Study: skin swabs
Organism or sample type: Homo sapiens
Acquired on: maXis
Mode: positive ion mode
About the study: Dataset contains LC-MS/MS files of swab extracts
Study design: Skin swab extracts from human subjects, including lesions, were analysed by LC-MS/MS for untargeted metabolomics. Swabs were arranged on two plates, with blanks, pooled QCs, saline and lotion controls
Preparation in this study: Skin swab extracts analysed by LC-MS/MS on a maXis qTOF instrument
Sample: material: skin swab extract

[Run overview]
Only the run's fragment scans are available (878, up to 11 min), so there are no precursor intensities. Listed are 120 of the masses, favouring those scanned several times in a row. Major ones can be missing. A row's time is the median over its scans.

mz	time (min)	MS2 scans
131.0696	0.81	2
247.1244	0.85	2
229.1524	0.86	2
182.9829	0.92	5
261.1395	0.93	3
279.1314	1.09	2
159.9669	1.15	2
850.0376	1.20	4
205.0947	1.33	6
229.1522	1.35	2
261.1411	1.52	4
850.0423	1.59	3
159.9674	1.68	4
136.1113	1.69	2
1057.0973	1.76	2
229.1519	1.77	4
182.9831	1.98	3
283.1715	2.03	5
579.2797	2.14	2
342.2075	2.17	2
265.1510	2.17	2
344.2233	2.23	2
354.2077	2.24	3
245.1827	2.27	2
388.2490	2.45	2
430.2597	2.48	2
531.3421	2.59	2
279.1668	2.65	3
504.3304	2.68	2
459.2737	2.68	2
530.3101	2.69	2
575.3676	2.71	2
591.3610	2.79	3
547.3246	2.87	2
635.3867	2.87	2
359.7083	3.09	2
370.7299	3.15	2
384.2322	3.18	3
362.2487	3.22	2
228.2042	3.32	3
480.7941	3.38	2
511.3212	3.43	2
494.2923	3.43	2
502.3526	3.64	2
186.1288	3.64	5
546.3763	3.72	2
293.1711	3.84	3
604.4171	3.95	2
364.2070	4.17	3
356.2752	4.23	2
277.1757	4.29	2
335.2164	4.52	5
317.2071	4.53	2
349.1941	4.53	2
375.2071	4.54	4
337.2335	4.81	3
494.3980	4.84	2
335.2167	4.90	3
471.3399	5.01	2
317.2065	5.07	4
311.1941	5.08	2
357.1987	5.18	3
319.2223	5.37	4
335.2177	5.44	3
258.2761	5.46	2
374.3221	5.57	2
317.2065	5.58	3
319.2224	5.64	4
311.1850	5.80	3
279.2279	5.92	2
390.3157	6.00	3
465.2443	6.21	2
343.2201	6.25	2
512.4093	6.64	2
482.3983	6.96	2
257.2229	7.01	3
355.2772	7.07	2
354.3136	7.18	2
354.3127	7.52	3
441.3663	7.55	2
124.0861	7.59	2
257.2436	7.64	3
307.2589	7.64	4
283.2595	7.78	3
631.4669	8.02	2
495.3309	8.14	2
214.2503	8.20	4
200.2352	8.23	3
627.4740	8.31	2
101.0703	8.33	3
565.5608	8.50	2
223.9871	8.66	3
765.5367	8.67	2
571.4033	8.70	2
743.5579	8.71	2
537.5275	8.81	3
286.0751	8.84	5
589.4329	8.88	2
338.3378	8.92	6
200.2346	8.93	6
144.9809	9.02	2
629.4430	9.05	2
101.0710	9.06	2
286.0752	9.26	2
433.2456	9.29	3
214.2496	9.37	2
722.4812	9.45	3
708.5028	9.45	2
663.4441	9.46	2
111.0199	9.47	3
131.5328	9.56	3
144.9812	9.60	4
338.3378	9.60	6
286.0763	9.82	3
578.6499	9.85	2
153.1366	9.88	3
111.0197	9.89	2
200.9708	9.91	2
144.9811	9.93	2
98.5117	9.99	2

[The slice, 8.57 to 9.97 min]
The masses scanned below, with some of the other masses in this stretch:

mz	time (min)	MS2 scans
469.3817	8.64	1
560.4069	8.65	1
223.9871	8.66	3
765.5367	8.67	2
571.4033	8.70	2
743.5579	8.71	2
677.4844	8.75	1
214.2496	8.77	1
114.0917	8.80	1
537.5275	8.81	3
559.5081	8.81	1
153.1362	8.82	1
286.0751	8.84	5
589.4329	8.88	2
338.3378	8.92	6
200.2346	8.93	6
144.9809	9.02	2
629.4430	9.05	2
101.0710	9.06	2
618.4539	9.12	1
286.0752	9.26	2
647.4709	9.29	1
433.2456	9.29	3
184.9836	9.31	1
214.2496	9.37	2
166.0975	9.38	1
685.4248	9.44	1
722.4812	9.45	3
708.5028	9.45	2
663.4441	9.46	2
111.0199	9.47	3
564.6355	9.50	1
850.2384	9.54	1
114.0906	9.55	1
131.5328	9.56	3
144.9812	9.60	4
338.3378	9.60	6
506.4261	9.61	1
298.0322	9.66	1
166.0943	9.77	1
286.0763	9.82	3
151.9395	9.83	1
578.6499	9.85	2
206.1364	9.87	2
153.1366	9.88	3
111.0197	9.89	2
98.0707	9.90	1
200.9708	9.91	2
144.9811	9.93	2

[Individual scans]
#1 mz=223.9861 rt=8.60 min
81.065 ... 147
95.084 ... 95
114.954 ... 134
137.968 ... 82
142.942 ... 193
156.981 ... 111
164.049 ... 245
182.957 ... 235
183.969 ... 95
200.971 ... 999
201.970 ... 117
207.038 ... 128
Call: Likely inorganic or metal-containing ion. A better scan would help confirm this. (p = 0.60)

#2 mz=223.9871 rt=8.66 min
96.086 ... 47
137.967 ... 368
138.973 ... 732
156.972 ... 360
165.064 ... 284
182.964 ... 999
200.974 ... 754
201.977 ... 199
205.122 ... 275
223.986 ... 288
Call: Likely inorganic or metal-containing ion. A better scan would help confirm this. (p = 0.75)

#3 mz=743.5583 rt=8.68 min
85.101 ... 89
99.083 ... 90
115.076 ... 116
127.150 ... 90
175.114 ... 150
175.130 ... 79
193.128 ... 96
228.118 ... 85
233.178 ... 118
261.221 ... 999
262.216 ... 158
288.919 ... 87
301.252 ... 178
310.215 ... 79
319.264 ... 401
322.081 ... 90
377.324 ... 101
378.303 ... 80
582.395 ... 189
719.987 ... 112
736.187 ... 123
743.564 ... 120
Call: Ion formula probably C42H80O8P+. Another ion of the same compound would help confirm this. (p = 0.59).
Assigned peaks: 85.101: C6H13+; 115.076: C6H11O2+; 175.114: C12H15O+; 261.221: C18H29O+; 301.252: C21H33O+; 319.264: C21H35O2+; 743.564: C42H80O8P+ (precursor)

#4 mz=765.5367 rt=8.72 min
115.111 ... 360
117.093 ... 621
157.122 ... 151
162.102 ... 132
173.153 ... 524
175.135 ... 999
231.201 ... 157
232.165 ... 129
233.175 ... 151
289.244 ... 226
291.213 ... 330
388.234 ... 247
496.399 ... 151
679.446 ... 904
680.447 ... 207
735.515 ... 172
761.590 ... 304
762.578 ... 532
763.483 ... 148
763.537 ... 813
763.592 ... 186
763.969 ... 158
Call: Ion formula probably C42H79NaO8P+. Another ion of the same compound would help confirm this.

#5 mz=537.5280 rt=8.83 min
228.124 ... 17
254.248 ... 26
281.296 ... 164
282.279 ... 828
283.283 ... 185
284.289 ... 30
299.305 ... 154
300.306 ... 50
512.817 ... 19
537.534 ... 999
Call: Tentatively N-[2-(hexadecanoylamino)ethyl]hexadecanamide, CCCCCCCCCCCCCCCC(=O)NCCNC(=O)CCCCCCCCCCCCCCC or a related isomer (C34H68N2O2, [M+H]+). (p = 0.67).
Assigned peaks: 281.296: C18H37N2+; 282.279: C18H36NO+; 299.305: C18H39N2O+; 537.534: C34H69N2O2+ (precursor)

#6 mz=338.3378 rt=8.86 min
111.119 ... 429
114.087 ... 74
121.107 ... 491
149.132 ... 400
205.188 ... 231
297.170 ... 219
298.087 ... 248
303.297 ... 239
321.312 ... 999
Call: Ion formula probably C22H44NO+. A better scan would help confirm this. (p = 0.74).
Assigned peaks: 111.119: C8H15+; 149.132: C11H17+; 321.312: C22H41O+ loss of NH3

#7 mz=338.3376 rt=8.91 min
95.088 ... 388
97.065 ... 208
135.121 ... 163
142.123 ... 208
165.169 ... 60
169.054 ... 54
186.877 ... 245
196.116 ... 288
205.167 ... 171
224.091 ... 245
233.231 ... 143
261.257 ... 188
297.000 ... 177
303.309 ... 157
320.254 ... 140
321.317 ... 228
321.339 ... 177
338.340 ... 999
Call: Ion formula probably C22H44NO+. A better scan would help confirm this.

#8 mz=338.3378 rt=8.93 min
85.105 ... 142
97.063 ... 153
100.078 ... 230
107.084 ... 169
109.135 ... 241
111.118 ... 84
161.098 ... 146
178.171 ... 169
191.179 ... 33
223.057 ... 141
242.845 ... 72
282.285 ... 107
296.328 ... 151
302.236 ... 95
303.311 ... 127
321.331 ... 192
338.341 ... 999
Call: Ion formula probably C22H44NO+. A better scan would help confirm this.

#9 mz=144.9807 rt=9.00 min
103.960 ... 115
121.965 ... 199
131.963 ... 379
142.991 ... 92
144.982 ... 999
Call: Reads as iron adduct ion (FeC3H7NO2+). A better scan would help confirm this. (p = 0.93)

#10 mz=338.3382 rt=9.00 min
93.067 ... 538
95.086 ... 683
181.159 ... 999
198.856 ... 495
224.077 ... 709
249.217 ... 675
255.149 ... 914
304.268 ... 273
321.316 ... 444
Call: Ion formula probably C22H44NO+. A better scan would help confirm this.

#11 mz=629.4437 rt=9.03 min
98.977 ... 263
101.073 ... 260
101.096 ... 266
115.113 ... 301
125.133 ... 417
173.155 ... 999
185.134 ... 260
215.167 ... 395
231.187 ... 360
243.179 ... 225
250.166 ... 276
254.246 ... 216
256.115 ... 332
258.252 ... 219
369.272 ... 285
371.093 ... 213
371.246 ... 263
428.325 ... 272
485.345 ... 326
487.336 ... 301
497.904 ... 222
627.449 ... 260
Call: By mass alone: 125.133 C9H17+, 101.073 C4H9N2O+.

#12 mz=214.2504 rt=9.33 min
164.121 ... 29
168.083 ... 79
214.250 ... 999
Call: Ion formula probably C14H32N+. Possibly formed in the source.

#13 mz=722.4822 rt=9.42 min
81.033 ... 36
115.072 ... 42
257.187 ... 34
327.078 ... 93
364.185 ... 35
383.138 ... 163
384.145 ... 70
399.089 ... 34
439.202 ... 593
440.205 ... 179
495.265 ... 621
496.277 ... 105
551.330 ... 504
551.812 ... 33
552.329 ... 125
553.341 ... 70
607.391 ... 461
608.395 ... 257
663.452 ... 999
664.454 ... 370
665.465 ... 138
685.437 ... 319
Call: Ion formula probably C44H69NO5P+. (p = 0.58).
Assigned peaks: 383.138: C22H24O4P+; 439.202: C26H32O4P+; 495.265: C30H40O4P+; 551.330: C34H48O4P+ loss of C10H21NO; 552.329: C33H47NO4P+ loss of C11H22O; 553.341: C34H50O4P+ loss of C10H19NO; 607.391: C38H56O4P+ loss of C6H13NO; 663.452: C42H64O4P+ loss of C2H5NO; 665.465: C42H66O4P+ loss of C2H3NO

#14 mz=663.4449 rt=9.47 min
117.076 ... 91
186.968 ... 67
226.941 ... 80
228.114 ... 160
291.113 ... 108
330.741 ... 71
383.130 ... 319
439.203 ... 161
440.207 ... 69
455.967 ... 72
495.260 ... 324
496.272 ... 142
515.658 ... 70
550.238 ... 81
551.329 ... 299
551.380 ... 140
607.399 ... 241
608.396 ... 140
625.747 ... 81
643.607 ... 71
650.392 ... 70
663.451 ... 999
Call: Ion formula probably C42H64O4P+. A better scan would help confirm this.

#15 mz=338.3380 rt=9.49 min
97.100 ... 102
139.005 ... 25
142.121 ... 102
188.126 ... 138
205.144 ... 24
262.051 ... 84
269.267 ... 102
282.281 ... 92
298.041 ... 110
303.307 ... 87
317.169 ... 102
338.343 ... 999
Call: Ion formula probably C22H44NO+. A better scan would help confirm this.

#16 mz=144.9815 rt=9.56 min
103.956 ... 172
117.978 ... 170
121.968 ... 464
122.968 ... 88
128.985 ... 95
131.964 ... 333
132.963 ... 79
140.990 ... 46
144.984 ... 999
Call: Likely inorganic or metal-containing ion. (p = 0.80)

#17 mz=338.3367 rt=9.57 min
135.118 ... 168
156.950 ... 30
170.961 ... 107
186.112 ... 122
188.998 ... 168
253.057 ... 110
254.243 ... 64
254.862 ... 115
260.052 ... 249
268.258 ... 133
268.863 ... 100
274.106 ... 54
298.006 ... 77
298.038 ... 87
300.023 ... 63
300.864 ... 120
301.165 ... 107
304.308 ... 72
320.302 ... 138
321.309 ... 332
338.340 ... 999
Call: Precursor loses NH3 to 321.309. By mass alone: 135.118 C10H15+.

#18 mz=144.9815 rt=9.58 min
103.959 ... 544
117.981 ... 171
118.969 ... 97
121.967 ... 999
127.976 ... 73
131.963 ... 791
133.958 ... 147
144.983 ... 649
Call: Likely inorganic or metal-containing ion. (p = 0.80)

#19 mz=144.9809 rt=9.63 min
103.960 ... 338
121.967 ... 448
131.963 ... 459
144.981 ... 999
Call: Likely inorganic or metal-containing ion. (p = 0.80)

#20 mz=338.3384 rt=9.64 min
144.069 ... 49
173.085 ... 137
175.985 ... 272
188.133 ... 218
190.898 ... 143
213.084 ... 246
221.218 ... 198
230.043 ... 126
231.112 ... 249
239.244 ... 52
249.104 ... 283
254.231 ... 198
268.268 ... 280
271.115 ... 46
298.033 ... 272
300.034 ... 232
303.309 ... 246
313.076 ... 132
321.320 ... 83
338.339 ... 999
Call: Ion formula probably C22H44NO+. A better scan would help confirm this. Some main peaks are unassigned, so the spectrum may be mixed.

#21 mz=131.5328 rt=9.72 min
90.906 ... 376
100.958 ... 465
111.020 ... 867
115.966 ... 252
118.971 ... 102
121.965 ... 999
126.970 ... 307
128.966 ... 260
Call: Likely inorganic or metal-containing ion. A better scan would help confirm this. (p = 0.75)

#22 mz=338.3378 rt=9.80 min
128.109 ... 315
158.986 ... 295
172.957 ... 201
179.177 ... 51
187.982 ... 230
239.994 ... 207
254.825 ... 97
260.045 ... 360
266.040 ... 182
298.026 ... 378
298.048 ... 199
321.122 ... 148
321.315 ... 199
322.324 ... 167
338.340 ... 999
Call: Ion formula probably C22H44NO+. A better scan would help confirm this. Some main peaks are unassigned, so the spectrum may be mixed.

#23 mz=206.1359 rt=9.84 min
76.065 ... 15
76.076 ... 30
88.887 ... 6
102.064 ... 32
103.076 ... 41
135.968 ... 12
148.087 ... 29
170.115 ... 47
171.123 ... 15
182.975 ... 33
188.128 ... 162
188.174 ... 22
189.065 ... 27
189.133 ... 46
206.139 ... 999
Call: The ion is C9H20NO4+. A better scan would help confirm this.

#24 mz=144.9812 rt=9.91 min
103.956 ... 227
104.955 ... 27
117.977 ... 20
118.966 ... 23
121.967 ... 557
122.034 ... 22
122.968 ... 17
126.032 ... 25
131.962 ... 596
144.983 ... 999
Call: Likely inorganic or metal-containing ion. (p = 0.80)

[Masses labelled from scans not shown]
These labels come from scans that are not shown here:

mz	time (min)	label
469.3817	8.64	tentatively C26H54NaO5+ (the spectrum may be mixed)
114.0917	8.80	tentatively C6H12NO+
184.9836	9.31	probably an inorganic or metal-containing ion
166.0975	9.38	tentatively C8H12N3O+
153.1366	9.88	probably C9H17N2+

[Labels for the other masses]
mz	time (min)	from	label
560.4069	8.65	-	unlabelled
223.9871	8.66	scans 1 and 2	probably an inorganic or metal-containing ion
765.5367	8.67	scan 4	tentatively C42H79NaO8P+
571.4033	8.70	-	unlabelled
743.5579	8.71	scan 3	tentatively C42H80O8P+
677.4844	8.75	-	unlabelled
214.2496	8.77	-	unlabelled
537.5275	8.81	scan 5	tentatively N-[2-(hexadecanoylamino)ethyl]hexadecanamide or an isomer, C34H68N2O2 [M+H]+, usually a lab contaminant
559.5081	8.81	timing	probably [M+Na]+ of the molecule that gives 537.5275 (tentatively N-[2-(hexadecanoylamino)ethyl]hexadecanamide or an isomer), usually a lab contaminant
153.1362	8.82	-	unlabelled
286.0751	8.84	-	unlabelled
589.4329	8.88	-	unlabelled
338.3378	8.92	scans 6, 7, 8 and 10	tentatively C22H44NO+
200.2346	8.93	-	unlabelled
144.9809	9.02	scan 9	probably an iron adduct ion
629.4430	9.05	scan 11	unlabelled
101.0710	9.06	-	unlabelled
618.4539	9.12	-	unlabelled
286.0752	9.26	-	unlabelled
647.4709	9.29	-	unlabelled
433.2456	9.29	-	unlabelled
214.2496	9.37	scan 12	tentatively C14H32N+
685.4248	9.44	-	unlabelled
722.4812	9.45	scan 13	tentatively C44H69NO5P+
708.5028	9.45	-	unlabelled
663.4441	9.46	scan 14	tentatively C42H64O4P+
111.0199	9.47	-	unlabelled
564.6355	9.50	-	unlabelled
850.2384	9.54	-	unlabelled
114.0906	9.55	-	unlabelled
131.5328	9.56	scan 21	probably an inorganic or metal-containing ion
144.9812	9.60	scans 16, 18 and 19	probably an inorganic or metal-containing ion
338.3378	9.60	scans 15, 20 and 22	tentatively C22H44NO+
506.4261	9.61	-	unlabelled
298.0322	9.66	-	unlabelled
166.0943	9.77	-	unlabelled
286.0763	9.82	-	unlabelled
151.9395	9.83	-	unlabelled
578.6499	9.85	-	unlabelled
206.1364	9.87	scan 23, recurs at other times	probably C9H20NO4+ (perhaps background, or a peak's tail)
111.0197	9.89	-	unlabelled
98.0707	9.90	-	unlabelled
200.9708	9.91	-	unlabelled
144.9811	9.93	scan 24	probably an inorganic or metal-containing ion

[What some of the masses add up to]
- At 8.81 min, 2 masses probably come from one molecule, tentatively N-[2-(hexadecanoylamino)ethyl]hexadecanamide or an isomer (C34H68N2O2), usually a lab contaminant: 537.5275 [M+H]+ and 559.5081 [M+Na]+.